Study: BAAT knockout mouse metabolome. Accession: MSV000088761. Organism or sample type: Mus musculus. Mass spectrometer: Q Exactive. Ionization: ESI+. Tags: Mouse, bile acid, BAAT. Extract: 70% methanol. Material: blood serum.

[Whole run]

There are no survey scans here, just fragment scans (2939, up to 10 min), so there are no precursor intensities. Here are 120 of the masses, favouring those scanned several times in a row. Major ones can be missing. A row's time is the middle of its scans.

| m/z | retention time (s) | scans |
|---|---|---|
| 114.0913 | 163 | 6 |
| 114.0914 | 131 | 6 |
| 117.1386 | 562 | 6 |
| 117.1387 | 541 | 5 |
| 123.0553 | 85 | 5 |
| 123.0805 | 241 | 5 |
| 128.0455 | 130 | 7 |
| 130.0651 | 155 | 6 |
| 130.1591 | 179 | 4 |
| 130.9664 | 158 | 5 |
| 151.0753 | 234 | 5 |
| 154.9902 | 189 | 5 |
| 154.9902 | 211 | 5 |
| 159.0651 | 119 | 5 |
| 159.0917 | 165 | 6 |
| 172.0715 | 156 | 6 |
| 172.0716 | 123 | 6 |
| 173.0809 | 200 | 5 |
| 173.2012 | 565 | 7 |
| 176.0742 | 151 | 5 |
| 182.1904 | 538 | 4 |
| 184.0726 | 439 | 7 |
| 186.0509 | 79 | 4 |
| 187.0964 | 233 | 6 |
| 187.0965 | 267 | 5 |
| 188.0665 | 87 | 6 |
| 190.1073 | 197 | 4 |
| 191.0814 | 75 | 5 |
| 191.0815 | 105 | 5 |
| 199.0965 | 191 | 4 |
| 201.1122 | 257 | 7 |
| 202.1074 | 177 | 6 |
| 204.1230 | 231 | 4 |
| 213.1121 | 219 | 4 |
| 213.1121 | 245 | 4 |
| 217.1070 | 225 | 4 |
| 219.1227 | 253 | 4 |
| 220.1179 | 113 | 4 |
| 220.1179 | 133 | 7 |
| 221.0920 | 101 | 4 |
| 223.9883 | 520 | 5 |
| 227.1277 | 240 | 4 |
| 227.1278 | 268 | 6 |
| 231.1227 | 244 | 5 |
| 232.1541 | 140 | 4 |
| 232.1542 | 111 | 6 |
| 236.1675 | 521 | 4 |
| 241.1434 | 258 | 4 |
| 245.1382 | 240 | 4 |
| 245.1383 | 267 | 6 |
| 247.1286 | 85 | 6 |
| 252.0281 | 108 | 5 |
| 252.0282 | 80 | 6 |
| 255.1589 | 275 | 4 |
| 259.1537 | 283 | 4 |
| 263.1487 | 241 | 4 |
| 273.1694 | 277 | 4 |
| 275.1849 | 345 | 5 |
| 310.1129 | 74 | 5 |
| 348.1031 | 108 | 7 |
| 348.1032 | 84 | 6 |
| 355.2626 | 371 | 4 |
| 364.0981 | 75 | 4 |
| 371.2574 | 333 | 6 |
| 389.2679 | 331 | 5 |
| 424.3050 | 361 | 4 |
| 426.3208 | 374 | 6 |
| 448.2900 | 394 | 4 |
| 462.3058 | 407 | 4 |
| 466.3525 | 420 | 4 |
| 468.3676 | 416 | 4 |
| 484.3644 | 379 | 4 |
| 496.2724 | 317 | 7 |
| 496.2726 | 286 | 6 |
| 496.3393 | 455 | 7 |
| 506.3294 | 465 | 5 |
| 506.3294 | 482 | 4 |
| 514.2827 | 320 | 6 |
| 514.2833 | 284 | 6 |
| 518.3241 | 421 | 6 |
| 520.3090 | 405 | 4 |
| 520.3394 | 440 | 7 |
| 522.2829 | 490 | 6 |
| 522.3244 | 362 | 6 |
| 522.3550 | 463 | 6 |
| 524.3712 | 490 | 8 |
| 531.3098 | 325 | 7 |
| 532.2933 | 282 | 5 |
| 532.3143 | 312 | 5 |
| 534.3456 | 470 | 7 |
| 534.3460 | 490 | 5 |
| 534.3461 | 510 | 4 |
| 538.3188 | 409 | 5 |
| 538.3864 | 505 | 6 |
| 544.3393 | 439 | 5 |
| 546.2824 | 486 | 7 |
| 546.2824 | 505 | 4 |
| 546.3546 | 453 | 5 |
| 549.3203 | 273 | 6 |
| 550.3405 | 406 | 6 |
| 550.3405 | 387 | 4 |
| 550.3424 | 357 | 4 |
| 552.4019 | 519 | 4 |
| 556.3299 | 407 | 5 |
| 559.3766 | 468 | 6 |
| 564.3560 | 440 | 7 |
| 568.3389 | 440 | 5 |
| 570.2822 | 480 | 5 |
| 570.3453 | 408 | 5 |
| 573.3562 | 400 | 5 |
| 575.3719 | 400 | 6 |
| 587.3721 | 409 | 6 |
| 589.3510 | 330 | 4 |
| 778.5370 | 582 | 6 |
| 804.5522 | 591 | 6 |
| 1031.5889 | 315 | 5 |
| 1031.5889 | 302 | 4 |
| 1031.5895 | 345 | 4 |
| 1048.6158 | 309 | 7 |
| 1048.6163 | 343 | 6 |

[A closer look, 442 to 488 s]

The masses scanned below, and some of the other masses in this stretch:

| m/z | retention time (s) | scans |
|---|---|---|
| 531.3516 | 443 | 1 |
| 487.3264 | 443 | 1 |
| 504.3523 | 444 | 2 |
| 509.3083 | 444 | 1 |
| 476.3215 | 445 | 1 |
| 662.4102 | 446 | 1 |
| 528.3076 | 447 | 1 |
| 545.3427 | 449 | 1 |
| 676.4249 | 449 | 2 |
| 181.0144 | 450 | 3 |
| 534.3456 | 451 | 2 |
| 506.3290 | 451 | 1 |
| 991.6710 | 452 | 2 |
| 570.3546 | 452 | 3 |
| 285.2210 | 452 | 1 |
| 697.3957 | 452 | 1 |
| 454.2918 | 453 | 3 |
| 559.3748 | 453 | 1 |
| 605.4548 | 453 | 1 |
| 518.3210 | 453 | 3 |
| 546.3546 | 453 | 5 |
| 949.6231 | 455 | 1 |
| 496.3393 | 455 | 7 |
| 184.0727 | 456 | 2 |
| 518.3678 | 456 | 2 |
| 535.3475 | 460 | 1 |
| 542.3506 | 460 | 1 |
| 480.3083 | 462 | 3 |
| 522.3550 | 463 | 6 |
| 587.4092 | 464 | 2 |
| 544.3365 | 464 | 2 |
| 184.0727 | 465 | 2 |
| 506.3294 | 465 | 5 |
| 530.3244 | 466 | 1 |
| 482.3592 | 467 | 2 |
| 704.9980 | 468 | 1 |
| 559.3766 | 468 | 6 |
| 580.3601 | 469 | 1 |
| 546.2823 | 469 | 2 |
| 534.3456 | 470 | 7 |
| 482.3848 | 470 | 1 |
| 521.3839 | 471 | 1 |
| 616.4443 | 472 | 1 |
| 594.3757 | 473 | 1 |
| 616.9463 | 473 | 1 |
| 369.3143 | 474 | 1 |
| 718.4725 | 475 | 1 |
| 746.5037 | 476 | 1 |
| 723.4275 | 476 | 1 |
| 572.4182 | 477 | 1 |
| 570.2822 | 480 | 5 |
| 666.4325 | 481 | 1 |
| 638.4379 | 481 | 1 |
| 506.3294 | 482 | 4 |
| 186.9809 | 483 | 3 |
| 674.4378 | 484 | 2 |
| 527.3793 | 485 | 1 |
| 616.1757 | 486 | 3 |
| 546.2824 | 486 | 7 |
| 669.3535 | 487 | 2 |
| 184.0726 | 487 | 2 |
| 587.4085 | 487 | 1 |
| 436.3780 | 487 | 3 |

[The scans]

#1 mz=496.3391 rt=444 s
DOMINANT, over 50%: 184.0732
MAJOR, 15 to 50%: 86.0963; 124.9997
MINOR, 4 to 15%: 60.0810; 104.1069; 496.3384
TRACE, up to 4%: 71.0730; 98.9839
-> lysophosphatidylcholine; LPC 16:0; C24H50NO7P; [M+H]+.
Fragment ions: m/z 496.3384 C24H51NO7P+ precursor; m/z 184.0732 C5H15NO4P+; m/z 124.9997 C2H6O4P+; m/z 104.1069 C5H14NO+; m/z 86.0963 C5H12N+; m/z 60.0810 C3H10N+

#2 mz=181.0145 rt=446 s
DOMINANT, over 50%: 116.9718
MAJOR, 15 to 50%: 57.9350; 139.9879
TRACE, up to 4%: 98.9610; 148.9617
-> Likely inorganic or metal-containing ion.

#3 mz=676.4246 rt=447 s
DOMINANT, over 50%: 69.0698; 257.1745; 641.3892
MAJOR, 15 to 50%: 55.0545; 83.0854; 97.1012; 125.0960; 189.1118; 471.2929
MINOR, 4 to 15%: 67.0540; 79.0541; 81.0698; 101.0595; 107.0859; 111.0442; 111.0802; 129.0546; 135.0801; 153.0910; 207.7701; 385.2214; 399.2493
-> Mass differences fit H2O + NH3 to 641.3892. Small ions: 135.0801 C9H11O+, 129.0546 C6H9O3+, 125.0960 C8H13O+, 111.0802 C7H11O+, 111.0442 C6H7O2+, 107.0859 C8H11+, 101.0595 C5H9O2+, 97.1012 C7H13+, 83.0854 C6H11+, 81.0698 C6H9+, 79.0541 C6H7+, 69.0698 C5H9+, 67.0540 C5H7+, 55.0545 C4H7+. Tentative formulas, best first: C34H62NO12+, score 0.28.

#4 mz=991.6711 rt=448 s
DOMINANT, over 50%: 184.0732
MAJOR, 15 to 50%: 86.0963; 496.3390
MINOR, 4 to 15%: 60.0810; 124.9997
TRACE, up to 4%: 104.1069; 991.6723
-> Elutes with scan 1, and together they fit one molecule, C24H50NO7P, as [M+H]+ there and [2M+H]+ here. That would make the ion C48H101N2O14P2+.
Fragment ions: m/z 991.6723 C48H101N2O14P2+ precursor; m/z 496.3390 C24H51NO7P+; m/z 184.0732 C5H15NO4P+; m/z 124.9997 C2H6O4P+; m/z 86.0963 C5H12N+; m/z 60.0810 C3H10N+

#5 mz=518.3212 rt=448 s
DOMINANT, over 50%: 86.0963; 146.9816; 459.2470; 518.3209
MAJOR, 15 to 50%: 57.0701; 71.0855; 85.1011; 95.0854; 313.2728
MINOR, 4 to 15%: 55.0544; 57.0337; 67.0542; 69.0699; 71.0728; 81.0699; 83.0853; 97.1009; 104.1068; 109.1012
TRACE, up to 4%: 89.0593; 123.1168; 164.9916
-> Appears at about the same time as scan 1, and together they fit one molecule, C24H50NO7P, as [M+H]+ there and [M+Na]+ here. Likely the lipid LPC 16:0 (C24H50NO7P, [M+Na]+).
Fragment ions: m/z 518.3209 C24H50NNaO7P+ precursor; m/z 459.2470 C21H41NaO7P+ loss of C3H9N; m/z 313.2728 C19H37O3+; m/z 146.9816 C2H5NaO4P+; m/z 109.1012 C8H13+; m/z 104.1068 C5H14NO+; m/z 97.1009 C7H13+; m/z 95.0854 C7H11+; m/z 86.0963 C5H12N+; m/z 85.1011 C6H13+; m/z 83.0853 C6H11+; m/z 81.0699 C6H9+; m/z 71.0855 C5H11+; m/z 69.0699 C5H9+; m/z 67.0542 C5H7+; m/z 57.0701 C4H9+; m/z 57.0337 C3H5O+; m/z 55.0544 C4H7+

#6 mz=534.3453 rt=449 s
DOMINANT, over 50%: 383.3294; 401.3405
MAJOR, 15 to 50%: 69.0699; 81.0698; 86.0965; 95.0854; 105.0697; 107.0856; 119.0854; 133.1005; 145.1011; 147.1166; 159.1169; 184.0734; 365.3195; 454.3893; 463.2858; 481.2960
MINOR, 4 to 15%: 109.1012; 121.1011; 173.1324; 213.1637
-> Mass differences fit SO3 to 454.3893. Small ions: 173.1324 C13H17+, 159.1169 C12H15+, 147.1166 C11H15+, 145.1011 C11H13+, 133.1005 C10H13+, 121.1011 C9H13+, 119.0854 C9H11+, 109.1012 C8H13+, 107.0856 C8H11+, 105.0697 C8H9+, 95.0854 C7H11+, 86.0965 C5H12N+, 81.0698 C6H9+, 69.0699 C5H9+.

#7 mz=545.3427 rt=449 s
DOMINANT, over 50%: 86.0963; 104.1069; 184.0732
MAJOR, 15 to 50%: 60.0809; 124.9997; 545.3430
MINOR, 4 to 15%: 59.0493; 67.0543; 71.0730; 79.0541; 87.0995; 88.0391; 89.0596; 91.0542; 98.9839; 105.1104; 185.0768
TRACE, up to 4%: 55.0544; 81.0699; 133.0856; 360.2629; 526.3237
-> Best ion formula, uncertain: C26H52NNaO7P+. What was isolated is the M+1 isotope of that ion.

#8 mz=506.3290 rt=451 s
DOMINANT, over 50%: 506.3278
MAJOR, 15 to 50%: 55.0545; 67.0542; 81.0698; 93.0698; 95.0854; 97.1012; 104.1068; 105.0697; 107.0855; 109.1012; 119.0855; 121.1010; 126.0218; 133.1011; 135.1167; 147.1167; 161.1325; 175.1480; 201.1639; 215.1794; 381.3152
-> The ion is C29H48NO4S+. Class: Steroids and steroid derivatives.
Fragment ions: m/z 506.3278 C29H48NO4S+ precursor; m/z 381.3152 C27H41O+ loss of C2H7NO3S; m/z 215.1794 C16H23+; m/z 201.1639 C15H21+; m/z 175.1480 C13H19+; m/z 161.1325 C12H17+; m/z 147.1167 C11H15+; m/z 135.1167 C10H15+; m/z 133.1011 C10H13+; m/z 126.0218 C2H8NO3S+; m/z 121.1010 C9H13+; m/z 119.0855 C9H11+; m/z 109.1012 C8H13+; m/z 107.0855 C8H11+; m/z 105.0697 C8H9+; m/z 104.1068 C5H14NO+; m/z 97.1012 C7H13+; m/z 95.0854 C7H11+; m/z 93.0698 C7H9+; m/z 81.0698 C6H9+; m/z 67.0542 C5H7+; m/z 55.0545 C4H7+

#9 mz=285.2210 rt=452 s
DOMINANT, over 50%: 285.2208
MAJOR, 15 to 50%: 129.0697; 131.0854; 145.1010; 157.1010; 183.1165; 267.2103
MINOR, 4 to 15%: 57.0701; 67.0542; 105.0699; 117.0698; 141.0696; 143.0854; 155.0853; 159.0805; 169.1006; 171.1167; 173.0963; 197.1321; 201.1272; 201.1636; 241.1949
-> The ion is C20H29O+.
Fragment ions: m/z 285.2208 C20H29O+ precursor; m/z 267.2103 C20H27+ loss of H2O; m/z 241.1949 C18H25+ loss of C2H4O; m/z 201.1636 C15H21+ loss of C5H8O; m/z 201.1272 C14H17O+ loss of C6H12; m/z 197.1321 C15H17+ loss of C5H12O; m/z 183.1165 C14H15+ loss of C6H14O; m/z 173.0963 C12H13O+ loss of C8H16; m/z 171.1167 C13H15+ loss of C7H14O; m/z 169.1006 C13H13+ loss of C7H16O; m/z 159.0805 C11H11O+ loss of C9H18; m/z 157.1010 C12H13+ loss of C8H16O; m/z 155.0853 C12H11+ loss of C8H18O; m/z 145.1010 C11H13+ loss of C9H16O; m/z 143.0854 C11H11+ loss of C9H18O; m/z 141.0696 C11H9+ loss of C9H20O; m/z 131.0854 C10H11+ loss of C10H18O; m/z 129.0697 C10H9+ loss of C10H20O; m/z 117.0698 C9H9+ loss of C11H20O; m/z 105.0699 C8H9+ loss of C12H20O; m/z 67.0542 C5H7+; m/z 57.0701 C4H9+

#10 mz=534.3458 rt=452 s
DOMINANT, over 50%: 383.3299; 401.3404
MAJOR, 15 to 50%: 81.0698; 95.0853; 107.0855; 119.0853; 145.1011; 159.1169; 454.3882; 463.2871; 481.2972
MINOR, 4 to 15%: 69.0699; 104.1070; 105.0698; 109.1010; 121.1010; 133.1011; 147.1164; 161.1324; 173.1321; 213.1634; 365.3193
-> The ion is C27H52NO7S+. Class: Steroids and steroid derivatives.
Fragment ions: m/z 481.2972 C27H45O5S+ loss of 2 H2O + NH3; m/z 463.2871 C27H43O4S+; m/z 454.3882 C27H52NO4+ loss of SO3; m/z 213.1634 C16H21+; m/z 173.1321 C13H17+; m/z 161.1324 C12H17+; m/z 159.1169 C12H15+; m/z 147.1164 C11H15+; m/z 145.1011 C11H13+; m/z 133.1011 C10H13+; m/z 121.1010 C9H13+; m/z 119.0853 C9H11+; m/z 109.1010 C8H13+; m/z 107.0855 C8H11+; m/z 105.0698 C8H9+; m/z 95.0853 C7H11+; m/z 81.0698 C6H9+; m/z 69.0699 C5H9+

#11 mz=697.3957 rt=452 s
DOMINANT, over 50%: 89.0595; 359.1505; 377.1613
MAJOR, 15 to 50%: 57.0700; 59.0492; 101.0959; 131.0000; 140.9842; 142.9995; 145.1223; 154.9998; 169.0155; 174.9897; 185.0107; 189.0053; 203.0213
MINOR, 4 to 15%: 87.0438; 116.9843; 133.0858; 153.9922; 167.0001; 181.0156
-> Small ions: 145.1223 C8H17O2+, 133.0858 C6H13O3+, 101.0959 C6H13O+, 89.0595 C4H9O2+, 87.0438 C4H7O2+, 59.0492 C3H7O+, 57.0700 C4H9+.

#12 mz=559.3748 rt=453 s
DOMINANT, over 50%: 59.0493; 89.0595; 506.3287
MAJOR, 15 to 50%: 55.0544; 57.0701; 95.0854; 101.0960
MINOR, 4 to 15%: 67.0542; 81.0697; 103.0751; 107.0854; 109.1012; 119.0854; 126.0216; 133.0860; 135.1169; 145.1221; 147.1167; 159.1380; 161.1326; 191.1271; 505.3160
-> Small ions: 161.1326 C12H17+, 159.1380 C9H19O2+, 147.1167 C11H15+, 145.1221 C8H17O2+, 135.1169 C10H15+, 133.0860 C6H13O3+, 119.0854 C9H11+, 109.1012 C8H13+, 107.0854 C8H11+, 103.0751 C5H11O2+, 101.0960 C6H13O+, 95.0854 C7H11+, 89.0595 C4H9O2+, 81.0697 C6H9+, 67.0542 C5H7+, 59.0493 C3H7O+, 57.0701 C4H9+, 55.0544 C4H7+. Tentative formulas, best first: C29H55N2O6S+, score 0.08.

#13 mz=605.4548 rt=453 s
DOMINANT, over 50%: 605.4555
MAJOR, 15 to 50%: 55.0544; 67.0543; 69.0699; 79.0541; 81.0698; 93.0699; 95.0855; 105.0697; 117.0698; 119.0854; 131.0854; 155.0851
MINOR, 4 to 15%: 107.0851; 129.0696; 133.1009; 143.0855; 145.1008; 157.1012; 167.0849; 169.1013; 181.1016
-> Best ion formula, uncertain: C40H61O4+.
Fragment ions: m/z 605.4555 C40H61O4+ precursor; m/z 181.1016 C14H13+; m/z 169.1013 C13H13+; m/z 167.0849 C13H11+; m/z 157.1012 C12H13+; m/z 155.0851 C12H11+; m/z 145.1008 C11H13+; m/z 143.0855 C11H11+; m/z 133.1009 C10H13+; m/z 131.0854 C10H11+; m/z 129.0696 C10H9+; m/z 119.0854 C9H11+; m/z 117.0698 C9H9+; m/z 107.0851 C8H11+; m/z 105.0697 C8H9+; m/z 95.0855 C7H11+; m/z 93.0699 C7H9+; m/z 81.0698 C6H9+; m/z 79.0541 C6H7+; m/z 69.0699 C5H9+; m/z 67.0543 C5H7+; m/z 55.0544 C4H7+

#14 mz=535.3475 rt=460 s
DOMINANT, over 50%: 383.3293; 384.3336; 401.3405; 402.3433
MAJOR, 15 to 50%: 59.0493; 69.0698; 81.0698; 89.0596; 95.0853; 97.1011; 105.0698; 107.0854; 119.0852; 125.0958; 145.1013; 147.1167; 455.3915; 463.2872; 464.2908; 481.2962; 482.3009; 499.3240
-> Best ion formula, uncertain: C27H52NO7S+. What was isolated is the M+1 isotope of that ion.

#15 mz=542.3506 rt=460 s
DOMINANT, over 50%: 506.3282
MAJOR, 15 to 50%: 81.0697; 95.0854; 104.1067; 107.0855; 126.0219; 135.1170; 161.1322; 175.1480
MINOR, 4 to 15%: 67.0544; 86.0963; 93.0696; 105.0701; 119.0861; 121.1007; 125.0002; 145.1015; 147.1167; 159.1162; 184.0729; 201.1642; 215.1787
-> C29H52NO6S+; most likely C29H51NO6S as [M+H]+. No structure assigned. Class: Steroids and steroid derivatives.
Fragment ions: m/z 506.3282 C29H48NO4S+ loss of 2 H2O; m/z 215.1787 C16H23+; m/z 201.1642 C15H21+; m/z 175.1480 C13H19+; m/z 161.1322 C12H17+; m/z 159.1162 C12H15+; m/z 147.1167 C11H15+; m/z 145.1015 C11H13+; m/z 135.1170 C10H15+; m/z 126.0219 C2H8NO3S+; m/z 121.1007 C9H13+; m/z 119.0861 C9H11+; m/z 107.0855 C8H11+; m/z 105.0701 C8H9+; m/z 104.1067 C5H14NO+; m/z 95.0854 C7H11+; m/z 93.0696 C7H9+; m/z 86.0963 C5H12N+; m/z 81.0697 C6H9+; m/z 67.0544 C5H7+
Structure candidates for C29H51NO6S [M+H]+, most likely first: 19% 3alpha,7alpha-dihydroxy-5beta-cholestan-26-oyl taurine, CC(CCCC(C)C1CCC2C3C(O)CC4CC(O)CCC4(C)C3CCC12C)C(=O)NCCS(=O)(=O)O; 4% CC(CCCCCC(=O)NCCS(=O)(=O)O)C1CCC2C3CCC4CC(O)CCC4(C)C3CC(O)C12C (in silico); 77% not listed

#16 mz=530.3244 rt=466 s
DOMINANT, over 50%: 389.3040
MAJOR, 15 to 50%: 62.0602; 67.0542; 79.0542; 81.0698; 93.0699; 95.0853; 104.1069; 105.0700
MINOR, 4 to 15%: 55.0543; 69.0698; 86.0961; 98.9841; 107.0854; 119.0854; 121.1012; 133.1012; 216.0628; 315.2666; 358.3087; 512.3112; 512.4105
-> The ion is C27H49NO7P+. Class: Glycerophospholipids.
Fragment ions: m/z 512.3112 C27H47NO6P+ loss of H2O; m/z 389.3040 C25H41O3+ loss of C2H8NO4P; m/z 358.3087 C24H40NO+ loss of C3H9O6P; m/z 216.0628 C5H15NO6P+; m/z 133.1012 C10H13+; m/z 121.1012 C9H13+; m/z 119.0854 C9H11+; m/z 107.0854 C8H11+; m/z 105.0700 C8H9+; m/z 104.1069 C5H14NO+; m/z 98.9841 H4O4P+; m/z 95.0853 C7H11+; m/z 93.0699 C7H9+; m/z 86.0961 C5H12N+; m/z 81.0698 C6H9+; m/z 79.0542 C6H7+; m/z 69.0698 C5H9+; m/z 67.0542 C5H7+; m/z 62.0602 C2H8NO+; m/z 55.0543 C4H7+

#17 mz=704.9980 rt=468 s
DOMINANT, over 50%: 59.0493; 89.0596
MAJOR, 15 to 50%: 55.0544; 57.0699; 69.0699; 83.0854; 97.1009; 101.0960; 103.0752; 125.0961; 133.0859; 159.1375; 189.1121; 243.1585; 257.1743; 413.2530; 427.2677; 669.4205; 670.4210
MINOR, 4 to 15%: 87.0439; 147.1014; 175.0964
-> Small ions: 159.1375 C9H19O2+, 147.1014 C7H15O3+, 133.0859 C6H13O3+, 125.0961 C8H13O+, 103.0752 C5H11O2+, 101.0960 C6H13O+, 97.1009 C7H13+, 89.0596 C4H9O2+, 87.0439 C4H7O2+, 83.0854 C6H11+, 69.0699 C5H9+, 59.0493 C3H7O+, 57.0699 C4H9+, 55.0544 C4H7+.

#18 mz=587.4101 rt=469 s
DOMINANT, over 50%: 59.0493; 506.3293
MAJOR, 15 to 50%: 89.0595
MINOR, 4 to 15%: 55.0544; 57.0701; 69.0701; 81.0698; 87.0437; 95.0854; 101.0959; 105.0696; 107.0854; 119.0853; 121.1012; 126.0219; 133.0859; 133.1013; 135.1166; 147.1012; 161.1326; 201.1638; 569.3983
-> Small ions: 161.1326 C12H17+, 147.1012 C7H15O3+, 135.1166 C10H15+, 133.1013 C10H13+, 133.0859 C6H13O3+, 121.1012 C9H13+, 119.0853 C9H11+, 107.0854 C8H11+, 105.0696 C8H9+, 101.0959 C6H13O+, 95.0854 C7H11+, 89.0595 C4H9O2+, 87.0437 C4H7O2+, 81.0698 C6H9+, 69.0701 C5H9+, 59.0493 C3H7O+, 57.0701 C4H9+, 55.0544 C4H7+. Tentative formulas, best first: C31H59N2O6S+, score 0.18.

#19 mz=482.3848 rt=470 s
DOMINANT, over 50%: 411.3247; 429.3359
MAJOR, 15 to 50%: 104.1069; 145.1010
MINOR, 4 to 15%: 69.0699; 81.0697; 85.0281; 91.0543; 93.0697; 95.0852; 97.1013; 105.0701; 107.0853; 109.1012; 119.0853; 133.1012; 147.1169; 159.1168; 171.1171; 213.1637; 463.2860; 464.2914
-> The ion is C28H52NO5+. Class: Steroids and steroid derivatives.
Fragment ions: m/z 429.3359 C28H45O3+ loss of 2 H2O + NH3; m/z 411.3247 C28H43O2+; m/z 213.1637 C16H21+; m/z 171.1171 C13H15+; m/z 159.1168 C12H15+; m/z 147.1169 C11H15+; m/z 145.1010 C11H13+; m/z 133.1012 C10H13+; m/z 119.0853 C9H11+; m/z 109.1012 C8H13+; m/z 107.0853 C8H11+; m/z 105.0701 C8H9+; m/z 97.1013 C7H13+; m/z 95.0852 C7H11+; m/z 93.0697 C7H9+; m/z 91.0543 C7H7+; m/z 85.0281 C4H5O2+; m/z 81.0697 C6H9+; m/z 69.0699 C5H9+

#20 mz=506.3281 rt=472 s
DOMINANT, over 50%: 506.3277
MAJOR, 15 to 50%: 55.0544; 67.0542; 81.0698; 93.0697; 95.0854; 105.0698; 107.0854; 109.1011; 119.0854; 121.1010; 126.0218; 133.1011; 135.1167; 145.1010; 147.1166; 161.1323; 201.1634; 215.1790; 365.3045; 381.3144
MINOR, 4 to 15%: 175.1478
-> This mass peaks at the same time as that of scan 15, and together they fit one molecule, C29H51NO6S, as [M+H]+ there and [M+H-2H2O]+ here. The ion is then C29H48NO4S+.
Fragment ions: m/z 506.3277 C29H48NO4S+ precursor; m/z 381.3144 C27H41O+ loss of C2H7NO3S; m/z 365.3045 C23H41O3+ loss of C6H7NOS; m/z 215.1790 C16H23+; m/z 201.1634 C15H21+; m/z 175.1478 C13H19+; m/z 161.1323 C12H17+; m/z 147.1166 C11H15+; m/z 145.1010 C11H13+; m/z 135.1167 C10H15+; m/z 133.1011 C10H13+; m/z 126.0218 C2H8NO3S+; m/z 121.1010 C9H13+; m/z 119.0854 C9H11+; m/z 109.1011 C8H13+; m/z 107.0854 C8H11+; m/z 105.0698 C8H9+; m/z 95.0854 C7H11+; m/z 93.0697 C7H9+; m/z 81.0698 C6H9+; m/z 67.0542 C5H7+; m/z 55.0544 C4H7+

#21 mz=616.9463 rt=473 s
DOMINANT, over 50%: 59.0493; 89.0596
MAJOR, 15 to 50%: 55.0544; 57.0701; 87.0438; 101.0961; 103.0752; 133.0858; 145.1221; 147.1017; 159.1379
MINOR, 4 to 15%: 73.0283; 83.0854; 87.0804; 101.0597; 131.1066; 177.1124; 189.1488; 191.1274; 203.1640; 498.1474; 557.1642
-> Small ions: 159.1379 C9H19O2+, 147.1017 C7H15O3+, 145.1221 C8H17O2+, 133.0858 C6H13O3+, 131.1066 C7H15O2+, 103.0752 C5H11O2+, 101.0961 C6H13O+, 101.0597 C5H9O2+, 89.0596 C4H9O2+, 87.0804 C5H11O+, 87.0438 C4H7O2+, 83.0854 C6H11+, 73.0283 C3H5O2+, 59.0493 C3H7O+, 57.0701 C4H9+, 55.0544 C4H7+.

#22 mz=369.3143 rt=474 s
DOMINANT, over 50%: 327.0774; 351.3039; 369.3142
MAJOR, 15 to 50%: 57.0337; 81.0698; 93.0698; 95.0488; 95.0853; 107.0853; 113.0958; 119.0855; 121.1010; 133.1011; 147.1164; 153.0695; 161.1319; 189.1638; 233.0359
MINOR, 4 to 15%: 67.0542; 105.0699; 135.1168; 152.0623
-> Best ion formula, uncertain: C26H41O+.
Fragment ions: m/z 369.3142 C26H41O+ precursor; m/z 351.3039 C26H39+ loss of H2O; m/z 189.1638 C14H21+ loss of C12H20O; m/z 161.1319 C12H17+; m/z 153.0695 C12H9+; m/z 147.1164 C11H15+; m/z 135.1168 C10H15+; m/z 133.1011 C10H13+; m/z 121.1010 C9H13+; m/z 119.0855 C9H11+; m/z 113.0958 C7H13O+; m/z 107.0853 C8H11+; m/z 105.0699 C8H9+; m/z 95.0853 C7H11+; m/z 95.0488 C6H7O+; m/z 93.0698 C7H9+; m/z 81.0698 C6H9+; m/z 67.0542 C5H7+; m/z 57.0337 C3H5O+
Structure candidates for C26H44O3 [M+H-2H2O]+, most likely first: 8% CCC(=O)CCC(C)C1CCC2C3CC(O)C4CC(O)CCC4(C)C3CCC12C (in silico); 3% CCC(=O)CCC(C)C1CCC2C3C(O)CC4CC(O)CCC4(C)C3CCC12C (in silico); 89% not listed

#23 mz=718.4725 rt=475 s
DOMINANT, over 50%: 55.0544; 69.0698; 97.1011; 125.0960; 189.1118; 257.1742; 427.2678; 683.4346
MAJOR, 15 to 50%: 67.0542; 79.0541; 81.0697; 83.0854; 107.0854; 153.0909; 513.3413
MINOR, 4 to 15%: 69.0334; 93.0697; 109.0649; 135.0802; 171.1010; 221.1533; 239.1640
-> C37H68NO12+; most likely C37H64O12 as [M+NH4]+. No structure assigned.
Fragment ions: m/z 683.4346 C37H63O11+ loss of H2O + NH3; m/z 513.3413 C28H49O8+; m/z 427.2678 C23H39O7+; m/z 257.1742 C14H25O4+; m/z 239.1640 C14H23O3+; m/z 221.1533 C14H21O2+; m/z 189.1118 C9H17O4+; m/z 171.1010 C9H15O3+; m/z 153.0909 C9H13O2+; m/z 135.0802 C9H11O+; m/z 125.0960 C8H13O+; m/z 109.0649 C7H9O+; m/z 107.0854 C8H11+; m/z 97.1011 C7H13+; m/z 93.0697 C7H9+; m/z 83.0854 C6H11+; m/z 81.0697 C6H9+; m/z 79.0541 C6H7+; m/z 69.0698 C5H9+; m/z 69.0334 C4H5O+; m/z 67.0542 C5H7+; m/z 55.0544 C4H7+
Structure candidates for C37H64O12 [M+NH4]+, most likely first: 13% CC(C)(COC(=O)CCCCCCCC(=O)O)COC(=O)CCCCCCCC(=O)OCC(C)(C)COC(=O)CCCCCCCC(=O)O (in silico); 87% not listed

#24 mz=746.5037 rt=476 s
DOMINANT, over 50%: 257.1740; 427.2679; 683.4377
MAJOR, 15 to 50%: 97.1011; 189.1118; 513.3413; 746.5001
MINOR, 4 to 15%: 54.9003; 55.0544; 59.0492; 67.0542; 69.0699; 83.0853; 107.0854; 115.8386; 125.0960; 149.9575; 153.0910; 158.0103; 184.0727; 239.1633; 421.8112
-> Tentative formulas, best first: C39H72NO12+, score 0.61. Under C39H72NO12+: peaks explained: 683.4377 C37H63O11+, 513.3413 C28H49O8+, 427.2679 C23H39O7+, 257.1740 C14H25O4+, 239.1633 C14H23O3+, 189.1118 C9H17O4+, 153.0910 C9H13O2+, 125.0960 C8H13O+, 107.0854 C8H11+, 97.1011 C7H13+, 83.0853 C6H11+, 69.0699 C5H9+, 67.0542 C5H7+, 59.0492 C3H7O+, 55.0544 C4H7+.

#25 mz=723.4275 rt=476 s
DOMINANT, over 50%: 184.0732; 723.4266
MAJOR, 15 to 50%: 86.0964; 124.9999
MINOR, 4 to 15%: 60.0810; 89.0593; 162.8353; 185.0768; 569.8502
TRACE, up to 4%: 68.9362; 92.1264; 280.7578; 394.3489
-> Elutes with scan 23, and together they fit one molecule, C37H64O12, as [M+NH4]+ there and [M+Na]+ here. Without that clue: Small ions: 89.0593 C4H9O2+, 86.0964 C5H12N+, 60.0810 C3H10N+.

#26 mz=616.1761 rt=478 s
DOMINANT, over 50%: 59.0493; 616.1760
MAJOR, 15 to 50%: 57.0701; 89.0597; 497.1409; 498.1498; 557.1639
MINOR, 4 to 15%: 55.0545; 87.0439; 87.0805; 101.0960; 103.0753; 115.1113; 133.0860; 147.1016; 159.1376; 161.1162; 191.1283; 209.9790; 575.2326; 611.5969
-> Small ions: 159.1376 C9H19O2+, 147.1016 C7H15O3+, 133.0860 C6H13O3+, 115.1113 C7H15O+, 103.0753 C5H11O2+, 101.0960 C6H13O+, 89.0597 C4H9O2+, 87.0805 C5H11O+, 87.0439 C4H7O2+, 59.0493 C3H7O+, 57.0701 C4H9+, 55.0545 C4H7+. Tentative formulas, best first: C28H30N3O13+, score 0.17.

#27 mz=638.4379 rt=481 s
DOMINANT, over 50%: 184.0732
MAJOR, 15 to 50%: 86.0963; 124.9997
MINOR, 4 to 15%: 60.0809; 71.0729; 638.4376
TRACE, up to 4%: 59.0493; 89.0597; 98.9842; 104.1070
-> The ion is C32H65NO9P+. Class: Glycerophospholipids.
Fragment ions: m/z 638.4376 C32H65NO9P+ precursor; m/z 184.0732 C5H15NO4P+; m/z 124.9997 C2H6O4P+; m/z 86.0963 C5H12N+; m/z 60.0809 C3H10N+

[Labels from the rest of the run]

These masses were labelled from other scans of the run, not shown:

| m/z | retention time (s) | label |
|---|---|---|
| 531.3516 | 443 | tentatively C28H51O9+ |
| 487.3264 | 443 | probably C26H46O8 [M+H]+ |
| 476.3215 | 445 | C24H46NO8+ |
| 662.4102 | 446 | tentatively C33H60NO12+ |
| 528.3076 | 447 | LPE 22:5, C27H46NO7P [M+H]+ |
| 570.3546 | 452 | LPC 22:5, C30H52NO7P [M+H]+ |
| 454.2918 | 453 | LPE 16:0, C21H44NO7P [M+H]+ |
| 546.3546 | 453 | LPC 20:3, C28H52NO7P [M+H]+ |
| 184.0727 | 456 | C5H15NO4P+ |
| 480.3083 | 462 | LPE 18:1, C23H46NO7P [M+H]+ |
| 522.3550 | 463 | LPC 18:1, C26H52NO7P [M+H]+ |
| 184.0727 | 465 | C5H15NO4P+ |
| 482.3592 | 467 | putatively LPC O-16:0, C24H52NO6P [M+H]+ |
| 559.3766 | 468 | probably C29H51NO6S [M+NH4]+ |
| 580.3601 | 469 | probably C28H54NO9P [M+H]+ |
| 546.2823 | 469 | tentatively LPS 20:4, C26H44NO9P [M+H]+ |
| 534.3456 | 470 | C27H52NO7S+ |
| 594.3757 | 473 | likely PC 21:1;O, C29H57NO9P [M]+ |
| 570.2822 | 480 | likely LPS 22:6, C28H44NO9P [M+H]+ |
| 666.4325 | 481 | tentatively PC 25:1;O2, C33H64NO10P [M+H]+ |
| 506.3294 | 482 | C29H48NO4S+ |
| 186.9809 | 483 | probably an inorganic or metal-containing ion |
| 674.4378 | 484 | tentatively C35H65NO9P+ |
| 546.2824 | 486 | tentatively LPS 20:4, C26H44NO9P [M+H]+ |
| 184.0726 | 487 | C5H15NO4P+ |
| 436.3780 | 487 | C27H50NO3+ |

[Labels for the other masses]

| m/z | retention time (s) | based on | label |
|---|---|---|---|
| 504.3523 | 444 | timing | probably [M+NH4]+ of the molecule that gives 487.3264 (C26H46O8) |
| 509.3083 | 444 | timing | probably [M+Na]+ of the molecule that gives 487.3264 (C26H46O8) |
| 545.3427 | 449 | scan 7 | perhaps an isotope peak of C26H52NNaO7P+ |
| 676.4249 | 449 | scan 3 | not assigned |
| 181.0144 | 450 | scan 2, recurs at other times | probably an inorganic or metal-containing ion (perhaps background, or a peak's tail) |
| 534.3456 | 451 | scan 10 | C27H52NO7S+ |
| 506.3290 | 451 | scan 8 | C29H48NO4S+ |
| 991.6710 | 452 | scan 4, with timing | probably [2M+H]+ of the molecule that gives 496.3393 (LPC 16:0) |
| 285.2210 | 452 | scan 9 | C20H29O+ |
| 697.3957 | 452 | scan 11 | not assigned |
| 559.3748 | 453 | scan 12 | not assigned |
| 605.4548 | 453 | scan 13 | tentatively C40H61O4+ |
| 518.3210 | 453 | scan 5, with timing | probably [M+Na]+ of the molecule that gives 496.3393 (LPC 16:0) |
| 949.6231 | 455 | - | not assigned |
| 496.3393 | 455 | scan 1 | LPC 16:0, C24H50NO7P [M+H]+ |
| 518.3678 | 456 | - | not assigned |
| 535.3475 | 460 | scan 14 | perhaps an isotope peak of C27H52NO7S+ |
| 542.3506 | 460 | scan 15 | probably C29H51NO6S [M+H]+ |
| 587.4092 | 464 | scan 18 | not assigned |
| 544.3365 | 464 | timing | probably [M+Na]+ of the molecule that gives 522.3550 (LPC 18:1) |
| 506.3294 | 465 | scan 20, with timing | probably [M+H-2H2O]+ of the molecule that gives 542.3506 (C29H51NO6S) |
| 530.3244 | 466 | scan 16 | C27H49NO7P+ |
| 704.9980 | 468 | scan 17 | not assigned |
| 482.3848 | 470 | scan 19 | C28H52NO5+ |
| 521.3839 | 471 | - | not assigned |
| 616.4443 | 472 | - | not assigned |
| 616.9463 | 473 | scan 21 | not assigned |
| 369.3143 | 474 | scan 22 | tentatively C26H41O+ |
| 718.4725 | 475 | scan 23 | probably C37H64O12 [M+NH4]+ |
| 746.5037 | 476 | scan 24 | not assigned |
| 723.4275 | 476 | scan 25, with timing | probably [M+Na]+ of the molecule that gives 718.4725 (C37H64O12) |
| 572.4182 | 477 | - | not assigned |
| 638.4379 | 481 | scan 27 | C32H65NO9P+ |
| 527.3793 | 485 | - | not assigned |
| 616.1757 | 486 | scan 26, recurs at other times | not assigned (perhaps background, or a peak's tail) |
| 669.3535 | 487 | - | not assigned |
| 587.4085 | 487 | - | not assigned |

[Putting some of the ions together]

- At 443 s, 3 masses probably come from one molecule, C26H46O8: 487.3264 [M+H]+, 509.3083 [M+Na]+ and 504.3523 [M+NH4]+.
- At 455 s, 3 masses probably come from one molecule, LPC 16:0 (C24H50NO7P): 496.3393 [M+H]+, 518.3210 [M+Na]+ and 991.6710 [2M+H]+.
- At 460 s, 2 masses probably come from one molecule, C29H51NO6S: 542.3506 [M+H]+ and 506.3294 [M+H-2H2O]+.
- At 463 s, 2 masses probably come from one molecule, LPC 18:1 (C26H52NO7P): 522.3550 [M+H]+ and 544.3365 [M+Na]+.
- At 475 s, 2 masses probably come from one molecule, C37H64O12: 718.4725 [M+NH4]+ and 723.4275 [M+Na]+.